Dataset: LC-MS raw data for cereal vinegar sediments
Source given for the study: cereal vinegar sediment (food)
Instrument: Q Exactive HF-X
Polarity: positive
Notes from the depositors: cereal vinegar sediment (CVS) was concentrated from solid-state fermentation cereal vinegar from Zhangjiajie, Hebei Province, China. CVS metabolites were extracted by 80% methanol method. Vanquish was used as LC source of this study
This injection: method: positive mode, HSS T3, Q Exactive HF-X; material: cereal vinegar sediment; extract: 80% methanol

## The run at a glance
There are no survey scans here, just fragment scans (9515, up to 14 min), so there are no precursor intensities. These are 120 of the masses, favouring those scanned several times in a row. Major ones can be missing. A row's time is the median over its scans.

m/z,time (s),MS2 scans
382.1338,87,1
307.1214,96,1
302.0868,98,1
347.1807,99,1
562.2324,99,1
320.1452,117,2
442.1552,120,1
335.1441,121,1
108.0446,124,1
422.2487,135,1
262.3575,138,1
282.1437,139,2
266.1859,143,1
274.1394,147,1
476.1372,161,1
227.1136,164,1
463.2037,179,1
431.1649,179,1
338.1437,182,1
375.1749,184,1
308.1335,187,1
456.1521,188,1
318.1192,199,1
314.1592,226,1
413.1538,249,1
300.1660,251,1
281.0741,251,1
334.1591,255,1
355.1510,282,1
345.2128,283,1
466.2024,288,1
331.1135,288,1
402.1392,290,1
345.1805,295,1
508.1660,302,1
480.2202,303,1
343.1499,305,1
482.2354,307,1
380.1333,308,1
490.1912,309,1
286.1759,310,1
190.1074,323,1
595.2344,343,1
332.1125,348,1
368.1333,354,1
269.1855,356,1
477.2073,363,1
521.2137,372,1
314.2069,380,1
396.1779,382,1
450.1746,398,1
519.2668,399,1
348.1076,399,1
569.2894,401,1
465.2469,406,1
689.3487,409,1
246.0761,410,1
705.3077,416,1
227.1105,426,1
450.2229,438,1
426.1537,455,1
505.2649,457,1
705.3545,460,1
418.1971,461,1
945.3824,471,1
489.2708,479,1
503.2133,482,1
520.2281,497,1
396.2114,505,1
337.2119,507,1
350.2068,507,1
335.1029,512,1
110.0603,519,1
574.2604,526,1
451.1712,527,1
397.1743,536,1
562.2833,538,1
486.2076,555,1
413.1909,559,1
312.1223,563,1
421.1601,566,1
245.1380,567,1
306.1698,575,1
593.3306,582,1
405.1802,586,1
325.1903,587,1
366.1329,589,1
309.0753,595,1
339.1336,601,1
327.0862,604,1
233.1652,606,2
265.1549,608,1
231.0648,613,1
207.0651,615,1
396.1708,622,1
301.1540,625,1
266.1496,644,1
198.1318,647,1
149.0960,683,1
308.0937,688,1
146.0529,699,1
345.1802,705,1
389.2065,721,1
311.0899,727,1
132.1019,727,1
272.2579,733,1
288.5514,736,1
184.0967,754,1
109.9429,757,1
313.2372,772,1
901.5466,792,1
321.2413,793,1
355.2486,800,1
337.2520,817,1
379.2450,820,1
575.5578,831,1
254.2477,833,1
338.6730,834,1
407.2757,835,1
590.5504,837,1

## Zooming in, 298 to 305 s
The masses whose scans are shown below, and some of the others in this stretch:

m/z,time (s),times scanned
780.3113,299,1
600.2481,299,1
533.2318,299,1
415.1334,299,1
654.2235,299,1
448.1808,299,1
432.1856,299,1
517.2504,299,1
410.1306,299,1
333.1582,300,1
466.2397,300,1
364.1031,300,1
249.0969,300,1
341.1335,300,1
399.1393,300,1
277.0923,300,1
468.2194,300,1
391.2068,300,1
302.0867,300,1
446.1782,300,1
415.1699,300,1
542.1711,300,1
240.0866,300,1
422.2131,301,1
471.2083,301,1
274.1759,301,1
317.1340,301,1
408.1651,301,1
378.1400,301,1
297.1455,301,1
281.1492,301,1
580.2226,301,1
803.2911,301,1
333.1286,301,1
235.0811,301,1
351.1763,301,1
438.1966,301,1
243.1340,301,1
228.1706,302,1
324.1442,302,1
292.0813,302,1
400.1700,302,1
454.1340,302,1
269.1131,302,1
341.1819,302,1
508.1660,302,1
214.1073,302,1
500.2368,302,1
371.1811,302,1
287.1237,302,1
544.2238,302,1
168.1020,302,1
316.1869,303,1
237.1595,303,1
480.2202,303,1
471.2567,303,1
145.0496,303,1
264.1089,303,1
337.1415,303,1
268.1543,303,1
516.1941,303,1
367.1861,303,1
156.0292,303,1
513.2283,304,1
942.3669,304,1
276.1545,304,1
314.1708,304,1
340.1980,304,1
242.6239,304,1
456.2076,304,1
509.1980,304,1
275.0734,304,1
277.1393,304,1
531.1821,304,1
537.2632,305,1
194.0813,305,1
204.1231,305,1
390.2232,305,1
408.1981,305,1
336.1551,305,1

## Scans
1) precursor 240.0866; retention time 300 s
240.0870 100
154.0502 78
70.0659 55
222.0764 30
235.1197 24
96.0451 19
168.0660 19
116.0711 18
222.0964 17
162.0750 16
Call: Tentative composition C11H14NO5+.
Annotated peaks:
  70.0659 = C4H8N+
  96.0451 = C5H6NO+
  116.0711 = C5H10NO2+
  154.0502 = C7H8NO3+ (loss of C4H6O2)
  168.0660 = C8H10NO3+ (loss of C3H4O2)
  222.0764 = C11H12NO4+ (loss of H2O)
  240.0870 = C11H14NO5+ precursor

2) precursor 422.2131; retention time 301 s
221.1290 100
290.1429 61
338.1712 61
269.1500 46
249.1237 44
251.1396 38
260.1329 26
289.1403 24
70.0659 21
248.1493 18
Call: Low-mass fragments fit 70.0659 C4H8N+. Often a marker: 70.0659 (proline immonium); isomers are possible.

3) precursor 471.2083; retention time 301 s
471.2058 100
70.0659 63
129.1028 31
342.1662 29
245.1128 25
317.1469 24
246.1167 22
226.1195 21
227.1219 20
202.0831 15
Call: Low-mass fragments fit 129.1028 C6H13N2O+, 70.0659 C4H8N+. Often a marker: 70.0659 (proline immonium); isomers are possible.

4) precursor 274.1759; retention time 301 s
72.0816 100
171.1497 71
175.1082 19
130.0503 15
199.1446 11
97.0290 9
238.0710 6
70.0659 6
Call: [M+H]+ of C12H23N3O4; a weak lead is Val-Val-Gly, CC(C)C(N)C(=O)NC(C(=O)NCC(=O)O)C(C)C or something close to it.
Annotated peaks:
  70.0659 = C4H8N+
  72.0816 = C4H10N+
  97.0290 = C5H5O2+
  130.0503 = C5H8NO3+
  171.1497 = C9H19N2O+
  175.1082 = C7H15N2O3+ (loss of C5H9NO)
  199.1446 = C10H19N2O2+ (loss of C2H5NO2)

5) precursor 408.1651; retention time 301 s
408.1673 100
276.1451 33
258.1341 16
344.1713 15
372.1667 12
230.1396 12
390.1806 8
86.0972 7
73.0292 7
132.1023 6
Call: Tentative composition C20H26NO8+.
Annotated peaks:
  73.0292 = C3H5O2+
  86.0972 = C5H12N+
  132.1023 = C6H14NO2+
  230.1396 = C11H20NO4+
  258.1341 = C12H20NO5+
  276.1451 = C12H22NO6+
  408.1673 = C20H26NO8+ precursor

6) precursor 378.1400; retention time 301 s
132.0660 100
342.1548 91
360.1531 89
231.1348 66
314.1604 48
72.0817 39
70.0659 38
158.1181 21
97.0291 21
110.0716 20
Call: Low-mass fragments fit 158.1181 C8H16NO2+, 132.0660 C5H10NO3+, 110.0716 C5H8N3+, 97.0291 C5H5O2+, 72.0817 C4H10N+, 70.0659 C4H8N+. Often a marker: 110.0716 (histidine immonium), 70.0659 (proline immonium); isomers are possible.

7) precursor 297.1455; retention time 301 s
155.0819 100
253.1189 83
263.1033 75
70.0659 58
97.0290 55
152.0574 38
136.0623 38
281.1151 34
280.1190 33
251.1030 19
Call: Tentative composition C14H21N2O5+. This scan alone may not settle the call.
Annotated peaks:
  70.0659 = C4H8N+
  97.0290 = C5H5O2+
  155.0819 = C7H11N2O2+
  251.1030 = C12H15N2O4+ (loss of C2H6O)
  253.1189 = C12H17N2O4+ (loss of C2H4O)
  263.1033 = C13H15N2O4+
  280.1190 = C14H18NO5+ (loss of NH3)
  281.1151 = C13H17N2O5+ (loss of CH4)

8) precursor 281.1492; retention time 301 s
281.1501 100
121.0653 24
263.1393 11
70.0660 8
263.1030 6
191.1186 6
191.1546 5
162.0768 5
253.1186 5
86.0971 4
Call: Composition C14H21N2O4+; not identified further. Another ion of the same compound would help confirm this.
Annotated peaks:
  70.0660 = C4H8N+
  86.0971 = C5H12N+
  121.0653 = C8H9O+
  162.0768 = C6H12NO4+
  191.1186 = C11H15N2O+ (loss of C3H6O3)
  191.1546 = C12H19N2+ (loss of C2H2O4)
  253.1186 = C12H17N2O4+ (loss of C2H4)
  263.1393 = C14H19N2O3+ (loss of H2O)
  281.1501 = C14H21N2O4+ precursor

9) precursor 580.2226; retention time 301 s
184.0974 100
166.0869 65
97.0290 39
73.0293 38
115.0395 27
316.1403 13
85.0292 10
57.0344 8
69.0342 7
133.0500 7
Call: Tentative composition C24H38NO15+.
Annotated peaks:
  57.0344 = C3H5O+
  69.0342 = C4H5O+
  73.0293 = C3H5O2+
  85.0292 = C4H5O2+
  97.0290 = C5H5O2+
  115.0395 = C5H7O3+
  133.0500 = C5H9O4+
  166.0869 = C9H12NO2+
  184.0974 = C9H14NO3+
  316.1403 = C14H22NO7+

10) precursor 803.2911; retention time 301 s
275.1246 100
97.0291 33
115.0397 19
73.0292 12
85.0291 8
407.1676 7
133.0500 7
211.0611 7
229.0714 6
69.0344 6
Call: Low-mass fragments fit 115.0397 C5H7O3+, 97.0291 C5H5O2+, 85.0291 C4H5O2+, 73.0292 C3H5O2+, 69.0344 C4H5O+.

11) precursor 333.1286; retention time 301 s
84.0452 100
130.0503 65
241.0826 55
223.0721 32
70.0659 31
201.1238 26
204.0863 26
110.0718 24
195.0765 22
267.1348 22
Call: Best formula C13H20N2O8 as [M+H]+; not identified further.
Annotated peaks:
  70.0659 = C4H8N+
  84.0452 = C4H6NO+
  130.0503 = C5H8NO3+
  195.0765 = C9H11N2O3+
  201.1238 = C9H17N2O3+
  223.0721 = C10H11N2O4+
  241.0826 = C10H13N2O5+ (loss of C3H8O3)

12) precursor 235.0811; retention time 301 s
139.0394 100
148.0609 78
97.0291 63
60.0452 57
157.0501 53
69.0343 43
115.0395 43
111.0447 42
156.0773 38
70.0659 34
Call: Low-mass fragments fit 156.0773 C6H10N3O2+, 115.0395 C5H7O3+, 111.0447 C6H7O2+, 97.0291 C5H5O2+, 70.0659 C4H8N+, 69.0343 C4H5O+, 60.0452 C2H6NO+. Often a marker: 70.0659 (proline immonium); isomers are possible.

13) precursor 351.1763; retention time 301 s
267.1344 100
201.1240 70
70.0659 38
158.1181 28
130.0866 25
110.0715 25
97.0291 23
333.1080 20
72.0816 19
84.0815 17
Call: C14H27N2O8+; most likely C14H26N2O8 as [M+H]+. No structure assigned.
Annotated peaks:
  70.0659 = C4H8N+
  72.0816 = C4H10N+
  84.0815 = C5H10N+
  97.0291 = C5H5O2+
  130.0866 = C6H12NO2+
  158.1181 = C8H16NO2+
  201.1240 = C9H17N2O3+
  267.1344 = C13H19N2O4+

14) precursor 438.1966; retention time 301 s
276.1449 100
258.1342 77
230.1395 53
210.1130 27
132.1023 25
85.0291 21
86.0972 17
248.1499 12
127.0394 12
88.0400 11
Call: Composition C18H32NO11+; not identified further.
Annotated peaks:
  85.0291 = C4H5O2+
  86.0972 = C5H12N+
  88.0400 = C3H6NO2+
  127.0394 = C6H7O3+
  132.1023 = C6H14NO2+
  210.1130 = C11H16NO3+
  230.1395 = C11H20NO4+
  248.1499 = C11H22NO5+
  258.1342 = C12H20NO5+
  276.1449 = C12H22NO6+
Chance of each structure for C18H33NO12 [M+H-H2O]+:
  10% CC(C)CC(NCC1(O)OC(CO)C(OC2OC(CO)C(O)C(O)C2O)C1O)C(=O)O
  4% CC(C)CC(NCC1(O)OCC(O)C(OC2OC(CO)C(O)C(O)C2O)C1O)C(=O)O
  86% other

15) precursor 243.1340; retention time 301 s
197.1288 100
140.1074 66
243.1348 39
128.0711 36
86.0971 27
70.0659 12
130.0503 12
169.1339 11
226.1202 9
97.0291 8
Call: C11H19N2O4+; most likely C11H18N2O4 as [M+H]+. No structure assigned.
Annotated peaks:
  70.0659 = C4H8N+
  86.0971 = C5H12N+
  97.0291 = C5H5O2+
  128.0711 = C6H10NO2+
  130.0503 = C5H8NO3+
  140.1074 = C8H14NO+
  169.1339 = C9H17N2O+ (loss of C2H2O3)
  197.1288 = C10H17N2O2+ (loss of CH2O2)
  243.1348 = C11H19N2O4+ precursor

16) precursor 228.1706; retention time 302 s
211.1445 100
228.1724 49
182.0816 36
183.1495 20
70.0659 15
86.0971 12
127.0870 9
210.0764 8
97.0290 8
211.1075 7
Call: Tentative composition C11H22N3O2+. This spectrum alone may not be enough to confirm it.
Annotated peaks:
  70.0659 = C4H8N+
  86.0971 = C5H12N+
  97.0290 = C5H5O2+
  127.0870 = C6H11N2O+
  183.1495 = C10H19N2O+ (loss of CH3NO)
  211.1445 = C11H19N2O2+ (loss of NH3)
  228.1724 = C11H22N3O2+ precursor
Chance of each structure for C11H21N3O2 [M+H]+:
  13% 3-(4-aminobutyl)-6-propan-2-ylpiperazine-2,5-dione, CC(C)C1NC(=O)C(CCCCN)NC1=O (in silico)
  87% other

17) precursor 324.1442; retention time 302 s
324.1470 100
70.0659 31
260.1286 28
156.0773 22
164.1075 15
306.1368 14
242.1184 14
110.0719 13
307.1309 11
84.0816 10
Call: Tentative composition C16H22NO6+.
Annotated peaks:
  70.0659 = C4H8N+
  84.0816 = C5H10N+
  164.1075 = C10H14NO+
  242.1184 = C15H16NO2+
  260.1286 = C15H18NO3+ (loss of CH2O2 + H2O)
  324.1470 = C16H22NO6+ precursor

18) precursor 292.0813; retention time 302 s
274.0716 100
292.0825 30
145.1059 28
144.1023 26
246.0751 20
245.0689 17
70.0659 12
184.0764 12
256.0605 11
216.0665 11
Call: C14H14NO6+; most likely C14H13NO6 as [M+H]+. No structure assigned.
Annotated peaks:
  70.0659 = C4H8N+
  184.0764 = C12H10NO+
  216.0665 = C12H10NO3+ (loss of C2H4O3)
  245.0689 = C13H11NO4+•
  274.0716 = C14H12NO5+ (loss of H2O)
  292.0825 = C14H14NO6+ precursor

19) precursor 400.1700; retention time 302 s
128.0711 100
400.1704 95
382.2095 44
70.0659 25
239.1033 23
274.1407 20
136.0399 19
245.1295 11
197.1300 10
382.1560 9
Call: Low-mass fragments fit 128.0711 C6H10NO2+, 70.0659 C4H8N+. Often a marker: 70.0659 (proline immonium); isomers are possible.

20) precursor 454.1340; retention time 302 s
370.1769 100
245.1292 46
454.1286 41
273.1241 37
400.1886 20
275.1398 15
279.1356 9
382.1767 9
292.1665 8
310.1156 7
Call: Unassigned.

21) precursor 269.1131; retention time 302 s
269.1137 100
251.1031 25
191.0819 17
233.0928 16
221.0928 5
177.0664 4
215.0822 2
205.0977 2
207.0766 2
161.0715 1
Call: Composition C12H17N2O5+; not identified further.
Annotated peaks:
  161.0715 = C9H9N2O+
  177.0664 = C9H9N2O2+ (loss of C3H8O3)
  191.0819 = C10H11N2O2+ (loss of C2H6O3)
  205.0977 = C11H13N2O2+ (loss of CH2O2 + H2O)
  207.0766 = C10H11N2O3+ (loss of C2H6O2)
  215.0822 = C12H11N2O2+ (loss of 3 H2O)
  221.0928 = C11H13N2O3+ (loss of CH4O2)
  233.0928 = C12H13N2O3+ (loss of 2 H2O)
  251.1031 = C12H15N2O4+ (loss of H2O)
  269.1137 = C12H17N2O5+ precursor

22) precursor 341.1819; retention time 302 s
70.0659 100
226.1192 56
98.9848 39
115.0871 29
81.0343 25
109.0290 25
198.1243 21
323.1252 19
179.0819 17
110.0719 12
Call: Tentative composition C15H25N4O5+. This scan alone may not settle the call.
Annotated peaks:
  70.0659 = C4H8N+
  81.0343 = C5H5O+
  109.0290 = C6H5O2+
  110.0719 = C5H8N3+
  115.0871 = C5H11N2O+
  179.0819 = C9H11N2O2+
  198.1243 = C9H16N3O2+
  226.1192 = C10H16N3O3+
Chance of each structure for C15H24N4O5 [M+H]+:
  19% CC(NC(=O)C1CCCN1C(=O)CNC(=O)C1CCCN1)C(=O)O
  3% O=C(CCNC(=O)C1CCCN1)NCC(=O)N1CCCC1C(=O)O
  78% other

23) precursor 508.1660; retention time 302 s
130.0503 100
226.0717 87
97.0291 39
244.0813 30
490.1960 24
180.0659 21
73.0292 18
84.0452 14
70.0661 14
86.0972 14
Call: Composition C20H30NO14+; not identified further.
Annotated peaks:
  70.0661 = C4H8N+
  73.0292 = C3H5O2+
  84.0452 = C4H6NO+
  86.0972 = C5H12N+
  97.0291 = C5H5O2+
  130.0503 = C5H8NO3+
  180.0659 = C9H10NO3+
  226.0717 = C10H12NO5+

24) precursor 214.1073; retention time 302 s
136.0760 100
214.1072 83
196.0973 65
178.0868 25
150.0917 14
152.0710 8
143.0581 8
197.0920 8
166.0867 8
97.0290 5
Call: Composition C10H16NO4+; not identified further.
Annotated peaks:
  97.0290 = C5H5O2+
  136.0760 = C8H10NO+ (loss of C2H6O3)
  150.0917 = C9H12NO+ (loss of CH2O2 + H2O)
  152.0710 = C8H10NO2+ (loss of C2H6O2)
  166.0867 = C9H12NO2+ (loss of CH4O2)
  178.0868 = C10H12NO2+ (loss of 2 H2O)
  196.0973 = C10H14NO3+ (loss of H2O)
  214.1072 = C10H16NO4+ precursor

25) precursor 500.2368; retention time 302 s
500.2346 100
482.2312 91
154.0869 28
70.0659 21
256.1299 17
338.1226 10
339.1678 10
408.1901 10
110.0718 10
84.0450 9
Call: Low-mass fragments fit 154.0869 C8H12NO2+, 110.0718 C5H8N3+, 84.0450 C4H6NO+, 70.0659 C4H8N+. Often a marker: 70.0659 (proline immonium); isomers are possible.

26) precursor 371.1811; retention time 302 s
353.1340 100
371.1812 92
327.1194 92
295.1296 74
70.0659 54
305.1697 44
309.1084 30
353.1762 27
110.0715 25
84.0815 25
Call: Low-mass fragments fit 110.0715 C5H8N3+, 84.0815 C5H10N+, 70.0659 C4H8N+. Often a marker: 110.0715 (histidine immonium), 84.0815 (lysine or pipecolate immonium), 70.0659 (proline immonium); isomers are possible.

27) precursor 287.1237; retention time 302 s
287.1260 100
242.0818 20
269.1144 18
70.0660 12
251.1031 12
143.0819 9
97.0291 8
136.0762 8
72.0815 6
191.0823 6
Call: Tentative composition C12H19N2O6+.
Annotated peaks:
  70.0660 = C4H8N+
  72.0815 = C4H10N+
  97.0291 = C5H5O2+
  136.0762 = C8H10NO+
  143.0819 = C6H11N2O2+
  191.0823 = C10H11N2O2+
  251.1031 = C12H15N2O4+ (loss of 2 H2O)
  269.1144 = C12H17N2O5+ (loss of H2O)
  287.1260 = C12H19N2O6+ precursor

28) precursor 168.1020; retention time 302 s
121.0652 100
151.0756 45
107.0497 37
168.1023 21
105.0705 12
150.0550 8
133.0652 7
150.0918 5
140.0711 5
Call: Composition C9H14NO2+; not identified further.
Annotated peaks:
  105.0705 = C8H9+ (loss of CH5NO2)
  107.0497 = C7H7O+ (loss of C2H7NO)
  121.0652 = C8H9O+ (loss of CH5NO)
  133.0652 = C9H9O+ (loss of H2O + NH3)
  140.0711 = C7H10NO2+ (loss of C2H4)
  150.0918 = C9H12NO+ (loss of H2O)
  151.0756 = C9H11O2+ (loss of NH3)
  168.1023 = C9H14NO2+ precursor

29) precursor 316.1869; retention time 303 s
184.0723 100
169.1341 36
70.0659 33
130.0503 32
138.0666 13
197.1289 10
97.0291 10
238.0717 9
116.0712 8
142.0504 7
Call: Low-mass fragments fit 169.1341 C9H17N2O+, 142.0504 C6H8NO3+, 138.0666 C6H8N3O+, 130.0503 C5H8NO3+, 116.0712 C5H10NO2+, 97.0291 C5H5O2+, 70.0659 C4H8N+. Often a marker: 70.0659 (proline immonium); isomers are possible.

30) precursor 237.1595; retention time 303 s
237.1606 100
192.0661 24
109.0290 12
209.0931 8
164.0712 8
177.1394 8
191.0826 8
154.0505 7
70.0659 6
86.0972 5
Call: Losses from the precursor: C2H4O2 to 177.1394. Low-mass fragments fit 109.0290 C6H5O2+, 86.0972 C5H12N+, 70.0659 C4H8N+. Often a marker: 86.0972 (leucine or isoleucine immonium), 70.0659 (proline immonium); isomers are possible.

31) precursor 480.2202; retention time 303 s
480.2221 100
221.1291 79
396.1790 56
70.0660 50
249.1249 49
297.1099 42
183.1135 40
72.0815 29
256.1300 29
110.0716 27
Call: Low-mass fragments fit 110.0716 C5H8N3+, 72.0815 C4H10N+, 70.0660 C4H8N+. Often a marker: 110.0716 (histidine immonium), 70.0660 (proline immonium); isomers are possible.

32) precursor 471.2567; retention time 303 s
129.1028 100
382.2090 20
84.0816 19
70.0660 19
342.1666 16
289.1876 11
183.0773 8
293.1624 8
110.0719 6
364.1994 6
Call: Low-mass fragments fit 129.1028 C6H13N2O+, 110.0719 C5H8N3+, 84.0816 C5H10N+, 70.0660 C4H8N+. Often a marker: 84.0816 (lysine or pipecolate immonium), 70.0660 (proline immonium); isomers are possible.

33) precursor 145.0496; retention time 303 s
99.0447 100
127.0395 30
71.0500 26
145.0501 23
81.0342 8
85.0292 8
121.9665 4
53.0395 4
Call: Composition C6H9O4+; not identified further.
Annotated peaks:
  53.0395 = C4H5+ (loss of C2H4O4)
  71.0500 = C4H7O+ (loss of C2H2O3)
  81.0342 = C5H5O+ (loss of CH2O2 + H2O)
  85.0292 = C4H5O2+ (loss of C2H4O2)
  99.0447 = C5H7O2+ (loss of CH2O2)
  127.0395 = C6H7O3+ (loss of H2O)
  145.0501 = C6H9O4+ precursor

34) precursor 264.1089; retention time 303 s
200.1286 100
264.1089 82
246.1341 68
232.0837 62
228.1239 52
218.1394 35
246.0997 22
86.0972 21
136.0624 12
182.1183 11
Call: Losses from the precursor: H2O to 246.0997, CH4O to 232.0837. Low-mass fragments fit 136.0624 C5H6N5+, 86.0972 C5H12N+. Often a marker: 86.0972 (leucine or isoleucine immonium); isomers are possible.

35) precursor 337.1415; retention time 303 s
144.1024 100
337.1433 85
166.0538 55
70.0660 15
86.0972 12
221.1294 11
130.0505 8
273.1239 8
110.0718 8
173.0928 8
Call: Low-mass fragments fit 173.0928 C7H13N2O3+, 144.1024 C7H14NO2+, 130.0505 C5H8NO3+, 110.0718 C5H8N3+, 86.0972 C5H12N+, 70.0660 C4H8N+. Often a marker: 70.0660 (proline immonium); isomers are possible. Ranked ion formulas (unconfirmed): C13H25N2O6S+ 0.26.

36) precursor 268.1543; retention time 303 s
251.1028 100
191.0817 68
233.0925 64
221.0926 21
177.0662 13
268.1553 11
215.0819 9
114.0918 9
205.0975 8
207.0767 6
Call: Tentative composition C14H22NO4+. This scan alone may not settle the call. Much of the strong signal is not assigned to this ion.

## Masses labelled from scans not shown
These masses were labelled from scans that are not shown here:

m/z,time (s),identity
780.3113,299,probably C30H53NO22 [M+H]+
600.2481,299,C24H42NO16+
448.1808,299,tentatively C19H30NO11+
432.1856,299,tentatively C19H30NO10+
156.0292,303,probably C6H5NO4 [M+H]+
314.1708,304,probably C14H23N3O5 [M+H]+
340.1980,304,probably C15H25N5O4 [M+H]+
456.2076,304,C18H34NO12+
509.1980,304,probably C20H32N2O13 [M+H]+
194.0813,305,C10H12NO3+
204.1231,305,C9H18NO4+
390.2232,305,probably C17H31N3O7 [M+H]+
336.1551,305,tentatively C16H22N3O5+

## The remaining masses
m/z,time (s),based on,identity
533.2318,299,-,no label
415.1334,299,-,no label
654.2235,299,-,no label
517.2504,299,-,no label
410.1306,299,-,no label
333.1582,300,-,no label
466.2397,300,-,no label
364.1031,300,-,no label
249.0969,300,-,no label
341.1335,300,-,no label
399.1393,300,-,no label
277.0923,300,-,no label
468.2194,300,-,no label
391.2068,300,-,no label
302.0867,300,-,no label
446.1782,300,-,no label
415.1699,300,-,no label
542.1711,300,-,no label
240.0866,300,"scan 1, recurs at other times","tentatively C11H14NO5+ (perhaps background, or a peak's tail)"
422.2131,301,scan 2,no label
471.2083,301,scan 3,no label
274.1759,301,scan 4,"tentatively Val-Val-Gly or an isomer, C12H23N3O4 [M+H]+"
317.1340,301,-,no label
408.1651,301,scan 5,tentatively C20H26NO8+
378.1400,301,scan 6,no label
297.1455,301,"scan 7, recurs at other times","tentatively C14H21N2O5+ (perhaps background, or a peak's tail)"
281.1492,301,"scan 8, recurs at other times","probably C14H21N2O4+ (perhaps background, or a peak's tail)"
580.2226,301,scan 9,tentatively C24H38NO15+
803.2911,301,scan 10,no label
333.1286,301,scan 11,probably C13H20N2O8 [M+H]+
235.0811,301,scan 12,no label
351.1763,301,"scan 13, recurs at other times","probably C14H26N2O8 [M+H]+ (perhaps background, or a peak's tail)"
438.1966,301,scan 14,C18H32NO11+
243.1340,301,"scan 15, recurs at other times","probably C11H18N2O4 [M+H]+ (perhaps background, or a peak's tail)"
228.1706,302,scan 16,tentatively C11H22N3O2+
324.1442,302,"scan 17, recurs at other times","tentatively C16H22NO6+ (perhaps background, or a peak's tail)"
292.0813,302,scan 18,probably C14H13NO6 [M+H]+
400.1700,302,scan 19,no label
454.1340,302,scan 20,no label
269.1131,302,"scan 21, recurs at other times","C12H17N2O5+ (perhaps background, or a peak's tail)"
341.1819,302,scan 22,tentatively C15H25N4O5+
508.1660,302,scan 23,C20H30NO14+
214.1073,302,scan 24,C10H16NO4+
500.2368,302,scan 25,no label
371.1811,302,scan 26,no label
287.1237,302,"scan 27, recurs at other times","tentatively C12H19N2O6+ (perhaps background, or a peak's tail)"
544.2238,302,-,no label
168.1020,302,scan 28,C9H14NO2+
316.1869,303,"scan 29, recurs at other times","no label (perhaps background, or a peak's tail)"
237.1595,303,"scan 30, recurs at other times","no label (perhaps background, or a peak's tail)"
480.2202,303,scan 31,no label
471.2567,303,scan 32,no label
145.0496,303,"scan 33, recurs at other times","C6H9O4+ (perhaps background, or a peak's tail)"
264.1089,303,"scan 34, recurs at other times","no label (perhaps background, or a peak's tail)"
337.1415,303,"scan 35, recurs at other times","no label (perhaps background, or a peak's tail)"
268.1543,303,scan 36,tentatively C14H22NO4+ (the spectrum may be mixed)
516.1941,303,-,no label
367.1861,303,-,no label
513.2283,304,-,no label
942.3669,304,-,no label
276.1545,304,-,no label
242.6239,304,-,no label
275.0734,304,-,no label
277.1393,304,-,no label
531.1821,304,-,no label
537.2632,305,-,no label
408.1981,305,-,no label